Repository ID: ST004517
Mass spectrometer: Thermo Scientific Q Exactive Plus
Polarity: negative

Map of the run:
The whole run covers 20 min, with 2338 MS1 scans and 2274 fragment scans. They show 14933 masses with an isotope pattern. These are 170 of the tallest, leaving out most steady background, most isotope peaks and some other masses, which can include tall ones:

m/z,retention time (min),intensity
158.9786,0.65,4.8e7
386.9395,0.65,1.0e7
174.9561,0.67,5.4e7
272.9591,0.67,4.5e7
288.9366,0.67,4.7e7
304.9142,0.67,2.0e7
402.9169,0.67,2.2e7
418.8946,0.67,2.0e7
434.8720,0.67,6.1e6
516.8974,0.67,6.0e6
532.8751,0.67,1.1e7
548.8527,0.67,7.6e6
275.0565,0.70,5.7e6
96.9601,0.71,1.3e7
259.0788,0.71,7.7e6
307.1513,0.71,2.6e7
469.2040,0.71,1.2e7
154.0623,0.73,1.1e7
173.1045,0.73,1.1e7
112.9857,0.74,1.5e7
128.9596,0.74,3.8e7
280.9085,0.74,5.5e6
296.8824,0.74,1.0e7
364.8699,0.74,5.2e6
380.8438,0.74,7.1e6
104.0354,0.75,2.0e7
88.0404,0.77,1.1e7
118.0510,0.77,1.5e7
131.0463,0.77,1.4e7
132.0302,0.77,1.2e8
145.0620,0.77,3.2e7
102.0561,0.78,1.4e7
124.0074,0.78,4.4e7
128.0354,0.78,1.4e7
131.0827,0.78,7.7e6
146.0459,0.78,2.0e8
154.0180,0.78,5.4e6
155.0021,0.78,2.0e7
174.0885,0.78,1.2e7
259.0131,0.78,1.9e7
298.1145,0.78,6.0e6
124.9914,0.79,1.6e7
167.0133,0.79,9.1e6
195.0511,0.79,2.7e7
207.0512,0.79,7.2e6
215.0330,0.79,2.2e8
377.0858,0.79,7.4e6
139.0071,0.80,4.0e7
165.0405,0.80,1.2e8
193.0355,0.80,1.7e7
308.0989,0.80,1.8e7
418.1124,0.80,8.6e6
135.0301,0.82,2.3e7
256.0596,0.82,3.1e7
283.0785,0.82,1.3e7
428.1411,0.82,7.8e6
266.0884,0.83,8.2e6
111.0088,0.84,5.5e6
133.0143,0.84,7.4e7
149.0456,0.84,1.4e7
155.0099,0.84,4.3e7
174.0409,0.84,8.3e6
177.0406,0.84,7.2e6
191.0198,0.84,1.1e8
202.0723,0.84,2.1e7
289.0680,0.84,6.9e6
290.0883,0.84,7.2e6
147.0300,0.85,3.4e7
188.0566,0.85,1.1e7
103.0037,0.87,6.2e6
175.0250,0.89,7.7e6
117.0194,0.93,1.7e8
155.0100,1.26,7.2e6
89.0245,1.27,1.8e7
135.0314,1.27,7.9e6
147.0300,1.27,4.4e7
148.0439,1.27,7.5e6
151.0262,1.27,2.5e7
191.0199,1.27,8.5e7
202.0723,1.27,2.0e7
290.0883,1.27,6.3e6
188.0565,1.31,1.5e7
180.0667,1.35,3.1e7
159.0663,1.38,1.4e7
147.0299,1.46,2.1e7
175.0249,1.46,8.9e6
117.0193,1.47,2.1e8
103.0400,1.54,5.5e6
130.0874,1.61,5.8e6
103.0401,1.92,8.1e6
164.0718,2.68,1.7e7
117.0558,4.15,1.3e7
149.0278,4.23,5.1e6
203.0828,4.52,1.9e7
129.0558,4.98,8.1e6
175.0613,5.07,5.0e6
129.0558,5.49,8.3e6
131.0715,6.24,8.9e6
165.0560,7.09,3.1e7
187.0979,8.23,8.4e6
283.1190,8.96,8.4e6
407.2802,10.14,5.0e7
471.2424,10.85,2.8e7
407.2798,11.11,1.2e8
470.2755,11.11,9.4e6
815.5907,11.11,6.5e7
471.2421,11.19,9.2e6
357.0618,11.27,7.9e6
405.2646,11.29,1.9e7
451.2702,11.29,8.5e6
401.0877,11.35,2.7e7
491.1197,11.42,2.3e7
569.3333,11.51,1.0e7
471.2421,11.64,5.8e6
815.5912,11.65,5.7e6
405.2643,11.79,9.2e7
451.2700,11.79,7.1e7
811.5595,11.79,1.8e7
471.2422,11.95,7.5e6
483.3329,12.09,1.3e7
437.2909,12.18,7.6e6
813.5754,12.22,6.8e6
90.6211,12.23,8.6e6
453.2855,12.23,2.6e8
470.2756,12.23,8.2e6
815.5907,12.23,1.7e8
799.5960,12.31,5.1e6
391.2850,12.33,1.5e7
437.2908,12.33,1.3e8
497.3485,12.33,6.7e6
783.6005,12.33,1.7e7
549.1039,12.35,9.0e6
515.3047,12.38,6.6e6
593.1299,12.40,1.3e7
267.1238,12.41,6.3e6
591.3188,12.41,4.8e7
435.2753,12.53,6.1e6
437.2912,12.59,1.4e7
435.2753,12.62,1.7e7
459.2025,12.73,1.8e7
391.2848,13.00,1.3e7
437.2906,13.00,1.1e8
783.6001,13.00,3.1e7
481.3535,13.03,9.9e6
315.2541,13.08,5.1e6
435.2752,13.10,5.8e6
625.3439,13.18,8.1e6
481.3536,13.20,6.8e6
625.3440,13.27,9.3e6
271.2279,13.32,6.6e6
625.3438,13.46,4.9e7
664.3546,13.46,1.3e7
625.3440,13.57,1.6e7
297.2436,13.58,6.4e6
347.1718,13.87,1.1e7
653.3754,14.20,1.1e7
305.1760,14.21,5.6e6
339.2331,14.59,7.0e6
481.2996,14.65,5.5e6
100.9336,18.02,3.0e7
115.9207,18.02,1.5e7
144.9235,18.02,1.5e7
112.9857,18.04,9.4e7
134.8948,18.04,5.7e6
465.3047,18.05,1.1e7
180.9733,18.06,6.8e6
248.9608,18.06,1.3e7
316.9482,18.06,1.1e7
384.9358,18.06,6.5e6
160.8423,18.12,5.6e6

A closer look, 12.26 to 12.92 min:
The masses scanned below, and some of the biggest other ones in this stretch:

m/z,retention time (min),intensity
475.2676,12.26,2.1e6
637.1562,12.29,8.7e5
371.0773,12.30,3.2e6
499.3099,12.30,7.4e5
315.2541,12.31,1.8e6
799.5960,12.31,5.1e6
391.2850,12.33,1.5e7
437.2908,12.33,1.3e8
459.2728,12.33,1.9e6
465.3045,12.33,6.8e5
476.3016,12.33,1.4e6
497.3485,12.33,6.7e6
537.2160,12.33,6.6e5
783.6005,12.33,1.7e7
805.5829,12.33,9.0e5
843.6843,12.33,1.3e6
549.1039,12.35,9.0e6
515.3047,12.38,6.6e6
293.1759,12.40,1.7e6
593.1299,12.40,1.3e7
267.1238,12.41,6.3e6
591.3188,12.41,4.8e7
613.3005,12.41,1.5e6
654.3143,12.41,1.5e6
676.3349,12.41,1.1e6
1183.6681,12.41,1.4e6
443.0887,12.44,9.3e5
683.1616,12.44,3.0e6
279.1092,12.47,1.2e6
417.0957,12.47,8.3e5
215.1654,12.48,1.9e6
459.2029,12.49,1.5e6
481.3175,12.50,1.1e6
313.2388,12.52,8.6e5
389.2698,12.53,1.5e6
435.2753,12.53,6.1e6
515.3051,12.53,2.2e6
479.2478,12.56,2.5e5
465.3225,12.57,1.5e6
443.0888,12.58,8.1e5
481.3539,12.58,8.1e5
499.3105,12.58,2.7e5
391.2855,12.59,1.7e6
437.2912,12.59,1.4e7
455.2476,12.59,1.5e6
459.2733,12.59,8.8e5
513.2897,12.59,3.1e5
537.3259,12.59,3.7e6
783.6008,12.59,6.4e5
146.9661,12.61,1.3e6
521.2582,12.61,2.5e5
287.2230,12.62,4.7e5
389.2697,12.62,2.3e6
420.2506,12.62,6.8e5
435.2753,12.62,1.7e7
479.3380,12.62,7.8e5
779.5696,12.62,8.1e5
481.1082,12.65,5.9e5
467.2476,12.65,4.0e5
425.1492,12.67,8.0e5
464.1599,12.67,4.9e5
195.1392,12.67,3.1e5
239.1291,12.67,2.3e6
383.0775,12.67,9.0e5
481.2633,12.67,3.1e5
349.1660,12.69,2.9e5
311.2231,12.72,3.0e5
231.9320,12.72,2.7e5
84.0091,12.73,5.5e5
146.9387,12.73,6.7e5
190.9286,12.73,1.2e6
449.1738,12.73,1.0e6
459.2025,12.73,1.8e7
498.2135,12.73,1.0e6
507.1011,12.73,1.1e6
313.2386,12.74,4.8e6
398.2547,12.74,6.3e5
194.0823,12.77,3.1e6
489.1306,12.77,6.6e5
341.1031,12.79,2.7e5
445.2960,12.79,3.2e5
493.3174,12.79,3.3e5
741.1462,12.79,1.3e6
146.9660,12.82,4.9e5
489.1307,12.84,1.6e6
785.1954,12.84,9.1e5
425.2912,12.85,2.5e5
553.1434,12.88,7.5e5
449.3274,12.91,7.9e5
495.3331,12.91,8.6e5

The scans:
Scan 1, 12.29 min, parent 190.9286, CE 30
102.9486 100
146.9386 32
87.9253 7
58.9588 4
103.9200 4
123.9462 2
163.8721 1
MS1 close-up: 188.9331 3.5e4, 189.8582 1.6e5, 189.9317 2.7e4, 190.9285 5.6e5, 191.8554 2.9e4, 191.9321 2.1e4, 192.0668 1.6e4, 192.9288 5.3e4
Reads as inorganic or metal-containing ion.

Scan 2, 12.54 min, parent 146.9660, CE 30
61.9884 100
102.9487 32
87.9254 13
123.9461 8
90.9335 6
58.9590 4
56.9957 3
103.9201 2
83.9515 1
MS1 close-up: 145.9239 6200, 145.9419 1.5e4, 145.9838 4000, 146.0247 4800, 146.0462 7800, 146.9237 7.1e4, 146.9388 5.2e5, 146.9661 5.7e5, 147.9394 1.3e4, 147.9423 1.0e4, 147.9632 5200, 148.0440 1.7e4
Reads as inorganic or metal-containing ion. This scan alone may not settle the call. The spectrum may be mixed.

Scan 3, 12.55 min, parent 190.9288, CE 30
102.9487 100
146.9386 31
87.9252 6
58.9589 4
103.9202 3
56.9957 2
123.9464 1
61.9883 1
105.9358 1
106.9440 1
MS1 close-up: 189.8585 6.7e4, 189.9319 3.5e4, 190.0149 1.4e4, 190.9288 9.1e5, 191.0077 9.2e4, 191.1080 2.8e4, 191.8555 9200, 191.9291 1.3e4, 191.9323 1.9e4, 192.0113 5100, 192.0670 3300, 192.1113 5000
Reads as inorganic or metal-containing ion.

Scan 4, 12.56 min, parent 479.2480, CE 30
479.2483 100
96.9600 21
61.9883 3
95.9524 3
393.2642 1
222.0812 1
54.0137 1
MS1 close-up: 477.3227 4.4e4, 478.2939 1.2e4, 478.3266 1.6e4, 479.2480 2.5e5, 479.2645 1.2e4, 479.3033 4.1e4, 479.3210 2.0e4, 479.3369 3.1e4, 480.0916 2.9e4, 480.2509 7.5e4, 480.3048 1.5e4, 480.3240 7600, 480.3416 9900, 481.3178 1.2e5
Ion formula probably C26H39O6S-.
Peak assignments: 479.2483 = precursor | 393.2642 = C23H37O5- | 96.9600 = HO4S-

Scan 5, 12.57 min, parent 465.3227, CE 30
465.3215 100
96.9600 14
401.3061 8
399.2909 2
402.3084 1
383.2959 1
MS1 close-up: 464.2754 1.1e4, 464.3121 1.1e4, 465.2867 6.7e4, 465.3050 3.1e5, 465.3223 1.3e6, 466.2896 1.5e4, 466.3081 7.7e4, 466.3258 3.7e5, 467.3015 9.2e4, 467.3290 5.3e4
Ion formula probably C27H45O6-.

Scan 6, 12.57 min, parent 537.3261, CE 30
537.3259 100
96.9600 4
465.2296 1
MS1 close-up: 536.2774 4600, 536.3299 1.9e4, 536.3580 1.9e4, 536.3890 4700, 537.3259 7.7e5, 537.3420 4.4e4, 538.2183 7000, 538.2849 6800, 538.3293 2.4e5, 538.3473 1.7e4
Ion formula probably C30H49O6S-.
Peak assignments: 537.3259 = precursor | 96.9600 = HO4S-

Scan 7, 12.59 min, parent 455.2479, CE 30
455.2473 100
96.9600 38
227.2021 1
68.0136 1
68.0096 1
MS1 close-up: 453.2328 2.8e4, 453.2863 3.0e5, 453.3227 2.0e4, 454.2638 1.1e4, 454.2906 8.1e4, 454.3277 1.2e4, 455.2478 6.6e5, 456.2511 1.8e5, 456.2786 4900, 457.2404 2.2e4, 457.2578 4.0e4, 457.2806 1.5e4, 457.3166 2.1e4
[M-H]- of C24H40O6S; probably SLCA - Sulfolithocholic acid, CC(CCC(=O)O)C1CCC2C3CCC4CC(OS(=O)(=O)O)CCC4(C)C3CCC12C or a near isomer. Class: Steroids and steroid derivatives.
Peak assignments: 455.2473 = precursor | 96.9600 = HO4S-
Chance of each structure for C24H40O6S [M-H]-: 0.48 SLCA - Sulfolithocholic acid, CC(CCC(=O)O)C1CCC2C3CCC4CC(OS(=O)(=O)O)CCC4(C)C3CCC12C | 0.52 something else

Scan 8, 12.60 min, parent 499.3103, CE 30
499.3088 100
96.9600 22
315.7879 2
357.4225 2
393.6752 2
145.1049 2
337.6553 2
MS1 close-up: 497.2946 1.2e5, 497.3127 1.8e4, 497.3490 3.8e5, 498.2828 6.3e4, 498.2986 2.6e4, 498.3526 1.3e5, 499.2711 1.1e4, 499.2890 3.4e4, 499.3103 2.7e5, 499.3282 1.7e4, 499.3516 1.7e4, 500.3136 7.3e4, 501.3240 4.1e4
Ion formula probably C27H47O6S-. Class: Steroids and steroid derivatives.
Peak assignments: 499.3088 = precursor | 145.1049 = C8H17S- | 96.9600 = HO4S-
Chance of each structure for C27H48O6S [M-H]-: 0.27 CC(C)CCCC(C)C1CCC2C3CC(O)C4(O)CC(OS(=O)(=O)O)CCC4(C)C3CCC12C | 0.08 CC(CCC(O)(OS(=O)(=O)O)C(C)C)C1CCC2C3C(O)CC4CCCCC4(C)C3CCC12C | 0.07 CCC1C(O)C2C3CCC(C(C)CCC(C)OS(=O)(=O)O)C3(C)CCC2C2(C)CCC(O)CC12 | 0.04 CC(C)C(CCC(C)C1CCC2C3CCC4CC(O)(O)CCC4(C)C3CCC12C)OS(=O)(=O)O | 0.03 CC(C)C(CCC(C)C1CCC2C3C(O)CC4CC(O)CCC4(C)C3CCC12C)OS(=O)(=O)O | 0.51 something else

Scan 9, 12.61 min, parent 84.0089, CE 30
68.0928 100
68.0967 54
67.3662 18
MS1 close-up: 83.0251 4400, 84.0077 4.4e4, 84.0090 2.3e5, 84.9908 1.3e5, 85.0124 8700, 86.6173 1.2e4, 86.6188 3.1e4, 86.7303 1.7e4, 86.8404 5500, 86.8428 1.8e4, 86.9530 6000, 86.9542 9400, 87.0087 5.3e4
Ion formula probably C3H2NO2-. This scan alone may not settle the call. Some main peaks are unassigned, so the spectrum may be mixed.

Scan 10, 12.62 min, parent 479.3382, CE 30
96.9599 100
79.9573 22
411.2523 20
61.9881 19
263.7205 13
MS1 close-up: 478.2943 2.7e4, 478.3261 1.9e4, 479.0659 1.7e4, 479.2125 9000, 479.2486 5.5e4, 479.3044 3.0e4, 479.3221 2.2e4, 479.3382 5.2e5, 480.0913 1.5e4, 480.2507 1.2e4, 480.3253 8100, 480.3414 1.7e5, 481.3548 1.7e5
Ion formula probably C28H47O6-. This scan alone may not settle the call.

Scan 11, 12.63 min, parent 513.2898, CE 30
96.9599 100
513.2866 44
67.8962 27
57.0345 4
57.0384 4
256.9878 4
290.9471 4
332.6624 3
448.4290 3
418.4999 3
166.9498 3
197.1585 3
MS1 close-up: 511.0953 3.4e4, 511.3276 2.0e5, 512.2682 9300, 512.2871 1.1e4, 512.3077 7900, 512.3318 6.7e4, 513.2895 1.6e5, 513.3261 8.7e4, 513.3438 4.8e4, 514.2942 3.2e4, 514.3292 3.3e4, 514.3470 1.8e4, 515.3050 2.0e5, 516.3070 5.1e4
Candidate ion formulas, none certain: C27H45O7S-, score 0.15. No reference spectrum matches.

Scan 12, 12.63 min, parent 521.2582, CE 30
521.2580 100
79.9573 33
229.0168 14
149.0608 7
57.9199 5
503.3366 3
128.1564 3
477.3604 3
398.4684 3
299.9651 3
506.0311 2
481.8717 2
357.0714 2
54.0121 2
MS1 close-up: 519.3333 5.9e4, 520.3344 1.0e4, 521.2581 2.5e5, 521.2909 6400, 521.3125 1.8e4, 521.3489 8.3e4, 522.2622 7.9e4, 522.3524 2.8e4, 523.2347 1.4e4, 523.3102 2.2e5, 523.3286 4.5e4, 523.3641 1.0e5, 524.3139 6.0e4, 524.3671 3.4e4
Ion formula probably C28H41O7S-.
Peak assignments: 521.2580 = precursor | 229.0168 = C9H9O5S- | 149.0608 = C9H9O2-
Chance of each structure for C28H42O7S [M-H]-: 0.13 CC(=CCCC1(C)CCc2cc(OS(=O)(=O)O)c(C)c(C)c2O1)CCC=C(C)CCCC(C)C(=O)O | 0.87 something else

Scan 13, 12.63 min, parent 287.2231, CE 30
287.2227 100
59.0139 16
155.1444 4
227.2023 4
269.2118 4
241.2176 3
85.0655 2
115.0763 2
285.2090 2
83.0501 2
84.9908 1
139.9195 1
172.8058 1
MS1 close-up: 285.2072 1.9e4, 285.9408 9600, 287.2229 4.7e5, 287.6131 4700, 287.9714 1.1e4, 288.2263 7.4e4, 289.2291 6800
Ion formula C16H31O4-; adduct and structure open. Class: Fatty Acyls.
Peak assignments: 287.2227 = precursor | 269.2118 = C16H29O3- | 241.2176 = C15H29O2- | 227.2023 = C14H27O2- | 155.1444 = C10H19O- | 115.0763 = C6H11O2- | 85.0655 = C5H9O- | 83.0501 = C5H7O- | 59.0139 = C2H3O2-

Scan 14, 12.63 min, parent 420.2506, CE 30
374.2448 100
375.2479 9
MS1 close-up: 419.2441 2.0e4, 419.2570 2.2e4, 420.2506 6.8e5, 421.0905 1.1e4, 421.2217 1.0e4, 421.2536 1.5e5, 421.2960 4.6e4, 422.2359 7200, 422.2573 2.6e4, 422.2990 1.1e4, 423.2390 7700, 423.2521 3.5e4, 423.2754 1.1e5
Ion formula C22H34N3O5-; adduct and structure open. Class: Benzene and substituted derivatives.
Peak assignments: 374.2448 = C21H32N3O3-

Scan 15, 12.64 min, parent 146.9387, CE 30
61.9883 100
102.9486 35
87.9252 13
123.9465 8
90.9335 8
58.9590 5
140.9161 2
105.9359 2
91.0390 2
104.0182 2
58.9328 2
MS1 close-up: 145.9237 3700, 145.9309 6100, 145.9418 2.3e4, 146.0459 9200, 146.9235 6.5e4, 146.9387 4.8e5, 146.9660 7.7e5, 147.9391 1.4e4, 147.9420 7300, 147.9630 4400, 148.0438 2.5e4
Reads as inorganic or metal-containing ion. This scan alone may not settle the call. The spectrum may be mixed.

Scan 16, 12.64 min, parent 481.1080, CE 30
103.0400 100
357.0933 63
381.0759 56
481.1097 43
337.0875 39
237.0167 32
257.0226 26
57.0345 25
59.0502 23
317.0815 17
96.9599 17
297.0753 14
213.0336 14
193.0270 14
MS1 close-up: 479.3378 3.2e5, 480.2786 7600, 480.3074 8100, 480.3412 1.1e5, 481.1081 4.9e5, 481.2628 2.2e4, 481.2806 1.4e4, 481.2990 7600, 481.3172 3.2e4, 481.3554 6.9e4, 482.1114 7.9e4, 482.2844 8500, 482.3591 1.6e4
Formula: undetermined. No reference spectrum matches.

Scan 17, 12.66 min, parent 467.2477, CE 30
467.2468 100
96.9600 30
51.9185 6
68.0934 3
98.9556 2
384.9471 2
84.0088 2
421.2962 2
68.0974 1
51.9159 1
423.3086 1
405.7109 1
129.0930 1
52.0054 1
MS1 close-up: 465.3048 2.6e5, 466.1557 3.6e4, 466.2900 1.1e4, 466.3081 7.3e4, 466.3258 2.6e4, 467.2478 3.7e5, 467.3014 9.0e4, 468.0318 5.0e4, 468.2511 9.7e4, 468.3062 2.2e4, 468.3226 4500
Likely formula C25H40O6S ([M-H]-, ion C25H39O6S-).
Peak assignments: 467.2468 = precursor | 96.9600 = HO4S-
Chance of each structure for C25H40O6S [M-H]-: 0.43 halisulfate 9, CC1CCC2C(=CCCC2(C)C)C1(C)CCC(CCCC1=CC(=O)OC1)COS(=O)(=O)O | 0.06 CC1CCC2C(=CCCC2(C)C)C1(C)CCC(CCCC1=CCOC1=O)COS(=O)(=O)O | 0.51 something else

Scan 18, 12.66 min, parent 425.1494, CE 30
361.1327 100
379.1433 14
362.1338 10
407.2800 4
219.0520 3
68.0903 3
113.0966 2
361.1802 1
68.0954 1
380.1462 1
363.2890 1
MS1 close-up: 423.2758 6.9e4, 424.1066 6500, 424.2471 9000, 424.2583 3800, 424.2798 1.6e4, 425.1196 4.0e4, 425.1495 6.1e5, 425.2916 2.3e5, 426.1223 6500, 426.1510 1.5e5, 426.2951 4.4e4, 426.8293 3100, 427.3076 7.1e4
Neutral losses: CH2O2 to 379.1433, CH2O2 + H2O to 361.1327. Formula: undetermined. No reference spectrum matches.

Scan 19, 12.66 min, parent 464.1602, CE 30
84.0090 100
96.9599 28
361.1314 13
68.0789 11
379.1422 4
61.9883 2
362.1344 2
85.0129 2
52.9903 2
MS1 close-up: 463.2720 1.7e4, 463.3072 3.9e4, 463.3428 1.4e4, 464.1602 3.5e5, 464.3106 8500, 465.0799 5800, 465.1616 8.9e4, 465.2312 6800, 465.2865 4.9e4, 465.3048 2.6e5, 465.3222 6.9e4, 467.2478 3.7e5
Formula C19H31NO10S ([M-H]-), rings plus double bonds: 5. No structure assigned.
Peak assignments: 379.1422 = C16H27O8S- | 361.1314 = C16H25O7S- | 96.9599 = HO4S- | 84.0090 = C3H2NO2-

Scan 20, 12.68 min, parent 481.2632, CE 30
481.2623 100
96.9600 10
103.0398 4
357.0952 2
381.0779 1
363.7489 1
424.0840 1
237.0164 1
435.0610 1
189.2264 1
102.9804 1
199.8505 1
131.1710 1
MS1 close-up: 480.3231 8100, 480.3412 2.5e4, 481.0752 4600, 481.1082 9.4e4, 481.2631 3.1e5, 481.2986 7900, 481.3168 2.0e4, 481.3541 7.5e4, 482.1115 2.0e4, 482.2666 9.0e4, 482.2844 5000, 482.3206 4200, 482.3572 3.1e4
Candidate ion formulas, none certain: C26H41O6S-, score 0.26. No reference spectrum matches.

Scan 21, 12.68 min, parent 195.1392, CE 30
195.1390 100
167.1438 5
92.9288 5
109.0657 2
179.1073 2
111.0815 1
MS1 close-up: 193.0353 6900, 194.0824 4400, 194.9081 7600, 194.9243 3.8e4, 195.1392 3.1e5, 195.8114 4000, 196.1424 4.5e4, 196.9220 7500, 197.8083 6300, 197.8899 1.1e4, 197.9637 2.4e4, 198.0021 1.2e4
Likely formula C12H20O2 ([M-H]-, ion C12H19O2-).
Peak assignments: 195.1390 = precursor | 179.1073 = C11H15O2- | 167.1438 = C11H19O- | 111.0815 = C7H11O- | 109.0657 = C7H9O-

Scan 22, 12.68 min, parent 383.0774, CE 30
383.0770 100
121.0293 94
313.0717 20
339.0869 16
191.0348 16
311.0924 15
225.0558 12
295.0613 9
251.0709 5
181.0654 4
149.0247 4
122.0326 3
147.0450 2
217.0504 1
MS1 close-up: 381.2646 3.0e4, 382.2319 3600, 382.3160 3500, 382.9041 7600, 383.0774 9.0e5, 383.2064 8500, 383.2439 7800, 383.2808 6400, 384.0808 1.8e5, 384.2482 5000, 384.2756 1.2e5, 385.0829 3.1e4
Likely formula C20H16O8 ([M-H]-, ion C20H15O8-).
Peak assignments: 383.0770 = precursor | 339.0869 = C19H15O6- | 313.0717 = C17H13O6- | 311.0924 = C18H15O5- | 295.0613 = C17H11O5- | 251.0709 = C16H11O3- | 225.0558 = C14H9O3- | 191.0348 = C10H7O4- | 121.0293 = C7H5O2-
Chance of each structure for C20H16O8 [M-H]-: 0.34 O=C1OCCOC(=O)c2ccc(cc2)C(=O)OCCOC(=O)c2ccc1cc2 | 0.15 O=C1OCCOC(=O)c2ccccc2C(=O)OCCOC(=O)c2ccccc21 | 0.09 O=C1OCCOC(=O)c2cccc(c2)C(=O)OCCOC(=O)c2cccc1c2 | 0.42 something else

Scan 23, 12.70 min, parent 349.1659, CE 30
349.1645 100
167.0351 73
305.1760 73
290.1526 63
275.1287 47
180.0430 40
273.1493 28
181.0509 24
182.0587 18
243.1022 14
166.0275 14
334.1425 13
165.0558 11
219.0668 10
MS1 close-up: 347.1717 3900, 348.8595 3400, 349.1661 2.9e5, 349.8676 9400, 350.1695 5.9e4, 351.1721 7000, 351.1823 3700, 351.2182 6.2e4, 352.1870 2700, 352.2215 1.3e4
Ion formula C19H25O6-; adduct and structure open. Class: Prenol lipids.
Peak assignments: 349.1645 = precursor | 334.1425 = C18H22O6-• | 305.1760 = C18H25O4- | 290.1526 = C17H22O4-• | 275.1287 = C16H19O4- | 273.1493 = C17H21O3- | 243.1022 = C15H15O3- | 219.0668 = C12H11O4- | 182.0587 = C9H10O4-• | 181.0509 = C9H9O4- | 180.0430 = C9H8O4-• | 167.0351 = C8H7O4- | 166.0275 = C8H6O4-• | 165.0558 = C9H9O3-

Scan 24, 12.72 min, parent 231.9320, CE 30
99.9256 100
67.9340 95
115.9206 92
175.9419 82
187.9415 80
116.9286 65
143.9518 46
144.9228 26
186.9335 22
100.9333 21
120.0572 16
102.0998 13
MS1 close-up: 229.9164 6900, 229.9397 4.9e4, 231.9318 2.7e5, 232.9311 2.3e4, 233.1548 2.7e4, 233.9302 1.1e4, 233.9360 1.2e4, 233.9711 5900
Reads as inorganic or metal-containing ion.

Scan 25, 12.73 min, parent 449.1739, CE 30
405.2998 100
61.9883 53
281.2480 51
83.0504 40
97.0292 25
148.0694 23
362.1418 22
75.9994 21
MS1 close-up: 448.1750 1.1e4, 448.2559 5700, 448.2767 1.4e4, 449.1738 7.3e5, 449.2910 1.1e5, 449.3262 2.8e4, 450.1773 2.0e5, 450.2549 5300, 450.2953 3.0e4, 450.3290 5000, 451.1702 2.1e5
Formula: undetermined. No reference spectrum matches.

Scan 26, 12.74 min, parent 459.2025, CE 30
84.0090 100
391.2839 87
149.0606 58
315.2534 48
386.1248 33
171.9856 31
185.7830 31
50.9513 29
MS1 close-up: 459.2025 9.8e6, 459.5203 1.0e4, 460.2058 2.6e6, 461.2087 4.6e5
Ion formula probably C25H31O8-. Some main peaks are unassigned, so the spectrum may be mixed.

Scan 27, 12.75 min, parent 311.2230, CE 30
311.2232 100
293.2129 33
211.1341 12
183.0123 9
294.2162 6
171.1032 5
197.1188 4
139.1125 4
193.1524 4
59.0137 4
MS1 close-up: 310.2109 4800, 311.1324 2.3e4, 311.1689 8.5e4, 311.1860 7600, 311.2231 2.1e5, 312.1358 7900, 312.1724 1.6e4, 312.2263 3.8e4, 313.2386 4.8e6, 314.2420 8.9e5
Likely formula C18H32O4 ([M-H]-, ion C18H31O4-). Class: Fatty Acyls.
Peak assignments: 311.2232 = precursor | 293.2129 = C18H29O3- | 211.1341 = C12H19O3- | 197.1188 = C11H17O3- | 171.1032 = C9H15O3- | 139.1125 = C9H15O- | 59.0137 = C2H3O2-

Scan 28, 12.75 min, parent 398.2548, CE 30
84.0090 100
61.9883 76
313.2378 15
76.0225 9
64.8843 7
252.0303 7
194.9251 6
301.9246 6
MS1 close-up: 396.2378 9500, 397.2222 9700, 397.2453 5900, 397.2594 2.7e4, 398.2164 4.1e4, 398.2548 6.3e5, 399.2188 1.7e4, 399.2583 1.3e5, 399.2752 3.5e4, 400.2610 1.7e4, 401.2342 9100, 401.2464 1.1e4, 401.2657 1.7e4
Candidate ion formulas, none certain: C21H36NO6-, score 0.85. If C21H36NO6-: fragments: 313.2378 C18H33O4-, 84.0090 C3H2NO2-. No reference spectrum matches.

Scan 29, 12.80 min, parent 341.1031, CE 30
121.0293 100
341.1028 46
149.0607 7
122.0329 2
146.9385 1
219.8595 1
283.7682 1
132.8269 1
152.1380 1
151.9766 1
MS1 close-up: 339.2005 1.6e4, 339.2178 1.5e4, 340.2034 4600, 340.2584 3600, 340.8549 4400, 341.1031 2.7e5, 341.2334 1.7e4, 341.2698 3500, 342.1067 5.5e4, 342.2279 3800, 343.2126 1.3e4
Likely formula C19H18O6 ([M-H]-, ion C19H17O6-).
Peak assignments: 341.1028 = precursor | 149.0607 = C9H9O2- | 121.0293 = C7H5O2-

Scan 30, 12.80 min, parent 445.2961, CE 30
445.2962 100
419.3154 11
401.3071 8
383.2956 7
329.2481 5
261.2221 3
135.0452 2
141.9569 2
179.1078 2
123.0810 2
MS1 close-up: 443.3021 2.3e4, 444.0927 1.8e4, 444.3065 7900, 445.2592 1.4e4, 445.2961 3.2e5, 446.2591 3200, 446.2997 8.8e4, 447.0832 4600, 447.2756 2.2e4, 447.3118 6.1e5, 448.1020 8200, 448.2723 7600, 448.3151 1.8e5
Likely formula C27H42O5 ([M-H]-, ion C27H41O5-).

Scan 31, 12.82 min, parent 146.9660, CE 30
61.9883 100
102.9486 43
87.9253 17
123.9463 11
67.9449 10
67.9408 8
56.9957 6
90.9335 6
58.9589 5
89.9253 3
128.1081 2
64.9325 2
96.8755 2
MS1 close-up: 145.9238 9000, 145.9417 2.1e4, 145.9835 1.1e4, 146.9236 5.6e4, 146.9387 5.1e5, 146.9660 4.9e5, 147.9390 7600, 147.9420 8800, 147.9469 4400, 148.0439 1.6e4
Reads as inorganic or metal-containing ion. The spectrum may be mixed.

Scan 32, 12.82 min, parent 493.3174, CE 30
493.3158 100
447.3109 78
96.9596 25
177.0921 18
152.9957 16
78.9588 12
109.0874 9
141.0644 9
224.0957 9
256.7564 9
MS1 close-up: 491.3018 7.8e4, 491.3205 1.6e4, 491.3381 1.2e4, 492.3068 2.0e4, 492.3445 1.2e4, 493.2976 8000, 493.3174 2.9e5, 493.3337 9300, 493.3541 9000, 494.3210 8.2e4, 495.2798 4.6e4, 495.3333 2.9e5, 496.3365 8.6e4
Ion formula C28H45O7-; adduct and structure open. Class: Steroids and steroid derivatives. This scan alone may not settle the call.
Peak assignments: 493.3158 = precursor | 447.3109 = C27H43O5- | 177.0921 = C11H13O2-

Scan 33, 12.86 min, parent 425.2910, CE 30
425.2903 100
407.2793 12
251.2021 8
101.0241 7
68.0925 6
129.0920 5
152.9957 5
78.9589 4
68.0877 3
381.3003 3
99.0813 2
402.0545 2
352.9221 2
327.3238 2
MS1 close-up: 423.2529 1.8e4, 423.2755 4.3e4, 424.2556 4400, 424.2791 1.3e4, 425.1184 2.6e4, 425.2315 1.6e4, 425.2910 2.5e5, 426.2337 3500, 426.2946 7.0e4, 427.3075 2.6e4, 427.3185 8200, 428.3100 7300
Likely formula C24H42O6 ([M-H]-, ion C24H41O6-). This scan alone may not settle the call.
Peak assignments: 425.2903 = precursor | 407.2793 = C24H39O5- | 381.3003 = C23H41O4- | 251.2021 = C16H27O2- | 129.0920 = C7H13O2- | 101.0241 = C4H5O3- | 99.0813 = C6H11O-

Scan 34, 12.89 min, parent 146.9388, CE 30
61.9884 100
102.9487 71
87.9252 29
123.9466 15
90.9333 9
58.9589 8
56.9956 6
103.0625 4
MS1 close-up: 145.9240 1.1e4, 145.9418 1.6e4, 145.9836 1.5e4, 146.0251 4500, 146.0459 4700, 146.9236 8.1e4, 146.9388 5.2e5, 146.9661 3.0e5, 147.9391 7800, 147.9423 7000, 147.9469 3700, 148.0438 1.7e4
Reads as inorganic or metal-containing ion.

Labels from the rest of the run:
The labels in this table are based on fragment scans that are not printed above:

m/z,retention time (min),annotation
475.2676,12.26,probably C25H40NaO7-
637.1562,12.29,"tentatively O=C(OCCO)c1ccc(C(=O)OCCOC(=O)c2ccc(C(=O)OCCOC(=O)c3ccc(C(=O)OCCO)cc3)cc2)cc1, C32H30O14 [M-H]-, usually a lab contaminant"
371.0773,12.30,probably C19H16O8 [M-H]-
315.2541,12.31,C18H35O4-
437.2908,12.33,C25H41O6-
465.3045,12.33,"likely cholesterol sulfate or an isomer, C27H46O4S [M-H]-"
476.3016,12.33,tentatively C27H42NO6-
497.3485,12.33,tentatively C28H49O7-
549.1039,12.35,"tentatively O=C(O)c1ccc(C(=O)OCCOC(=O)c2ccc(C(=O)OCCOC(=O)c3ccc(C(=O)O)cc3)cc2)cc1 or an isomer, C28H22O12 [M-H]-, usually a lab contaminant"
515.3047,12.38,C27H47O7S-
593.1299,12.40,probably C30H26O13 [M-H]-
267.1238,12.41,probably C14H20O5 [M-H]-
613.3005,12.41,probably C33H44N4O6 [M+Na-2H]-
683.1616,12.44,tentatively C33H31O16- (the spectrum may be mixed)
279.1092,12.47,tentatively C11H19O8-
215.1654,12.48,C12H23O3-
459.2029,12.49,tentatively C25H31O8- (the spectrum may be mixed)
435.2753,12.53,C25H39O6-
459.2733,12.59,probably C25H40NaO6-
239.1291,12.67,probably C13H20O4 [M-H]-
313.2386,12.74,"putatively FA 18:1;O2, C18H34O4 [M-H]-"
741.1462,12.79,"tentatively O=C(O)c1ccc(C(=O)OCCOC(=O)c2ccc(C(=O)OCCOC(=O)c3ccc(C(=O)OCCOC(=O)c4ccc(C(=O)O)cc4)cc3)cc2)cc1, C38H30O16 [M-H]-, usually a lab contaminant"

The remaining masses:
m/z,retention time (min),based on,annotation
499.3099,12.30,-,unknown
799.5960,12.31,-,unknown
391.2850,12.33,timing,probably [M-H]- of the molecule that gives 437.2908 (C24H40O4)
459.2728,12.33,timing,probably [M-H+HCOONa]- of the molecule that gives 437.2908 (C24H40O4)
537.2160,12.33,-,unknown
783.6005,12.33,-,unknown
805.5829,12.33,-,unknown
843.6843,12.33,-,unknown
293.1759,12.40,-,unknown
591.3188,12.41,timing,probably [M-H]- of the molecule that gives 613.3005 (C33H44N4O6)
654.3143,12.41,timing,probably [M+NO3]- of the molecule that gives 613.3005 (C33H44N4O6)
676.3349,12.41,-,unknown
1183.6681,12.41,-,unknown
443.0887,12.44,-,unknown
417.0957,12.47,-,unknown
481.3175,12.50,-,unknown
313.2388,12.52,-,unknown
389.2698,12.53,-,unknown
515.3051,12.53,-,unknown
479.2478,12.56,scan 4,tentatively C26H39O6S-
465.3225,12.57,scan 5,tentatively C27H45O6-
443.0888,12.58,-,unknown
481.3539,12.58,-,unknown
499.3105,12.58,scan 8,tentatively C27H47O6S-
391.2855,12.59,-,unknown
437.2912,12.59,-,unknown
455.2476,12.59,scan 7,"likely SLCA - Sulfolithocholic acid or an isomer, C24H40O6S [M-H]-"
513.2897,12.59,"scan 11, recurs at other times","unknown (perhaps background, or a peak's tail)"
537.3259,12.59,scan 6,tentatively C30H49O6S-
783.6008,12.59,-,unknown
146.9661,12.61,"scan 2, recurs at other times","probably an inorganic or metal-containing ion (perhaps background, or a peak's tail)"
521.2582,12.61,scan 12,tentatively C28H41O7S-
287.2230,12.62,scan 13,C16H31O4-
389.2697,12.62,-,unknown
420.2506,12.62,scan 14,C22H34N3O5-
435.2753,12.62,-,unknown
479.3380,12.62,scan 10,tentatively C28H47O6-
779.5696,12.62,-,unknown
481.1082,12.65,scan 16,unknown
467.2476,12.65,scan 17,probably C25H40O6S [M-H]-
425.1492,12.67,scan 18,unknown
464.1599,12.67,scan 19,probably C19H31NO10S [M-H]-
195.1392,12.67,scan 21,probably C12H20O2 [M-H]-
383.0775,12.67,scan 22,probably C20H16O8 [M-H]-
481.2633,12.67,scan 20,unknown
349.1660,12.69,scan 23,C19H25O6-
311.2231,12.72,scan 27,probably C18H32O4 [M-H]-
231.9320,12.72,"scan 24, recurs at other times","probably an inorganic or metal-containing ion (perhaps background, or a peak's tail)"
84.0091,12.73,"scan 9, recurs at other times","tentatively C3H2NO2- (the spectrum may be mixed) (perhaps background, or a peak's tail)"
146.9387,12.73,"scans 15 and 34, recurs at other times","probably an inorganic or metal-containing ion (perhaps background, or a peak's tail)"
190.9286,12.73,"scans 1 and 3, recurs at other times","probably an inorganic or metal-containing ion (perhaps background, or a peak's tail)"
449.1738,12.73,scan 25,unknown
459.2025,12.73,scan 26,tentatively C25H31O8- (the spectrum may be mixed)
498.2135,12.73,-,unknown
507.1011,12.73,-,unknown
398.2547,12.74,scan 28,unknown
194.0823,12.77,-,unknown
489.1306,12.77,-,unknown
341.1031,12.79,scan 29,probably C19H18O6 [M-H]-
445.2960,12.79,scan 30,probably C27H42O5 [M-H]-
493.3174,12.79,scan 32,probably C28H45O7-
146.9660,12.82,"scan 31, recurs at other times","probably an inorganic or metal-containing ion (perhaps background, or a peak's tail)"
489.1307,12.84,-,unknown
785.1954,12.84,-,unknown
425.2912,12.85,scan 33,probably C24H42O6 [M-H]-
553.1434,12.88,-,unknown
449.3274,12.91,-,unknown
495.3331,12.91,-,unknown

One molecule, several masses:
- At 12.33 min, 3 masses probably come from one molecule, C24H40O4: 437.2908 [M+HCOO]-, 391.2850 [M-H]- and 459.2728 [M-H+HCOONa]-.
- At 12.41 min, 3 masses probably come from one molecule, C33H44N4O6: 613.3005 [M+Na-2H]-, 591.3188 [M-H]- and 654.3143 [M+NO3]-.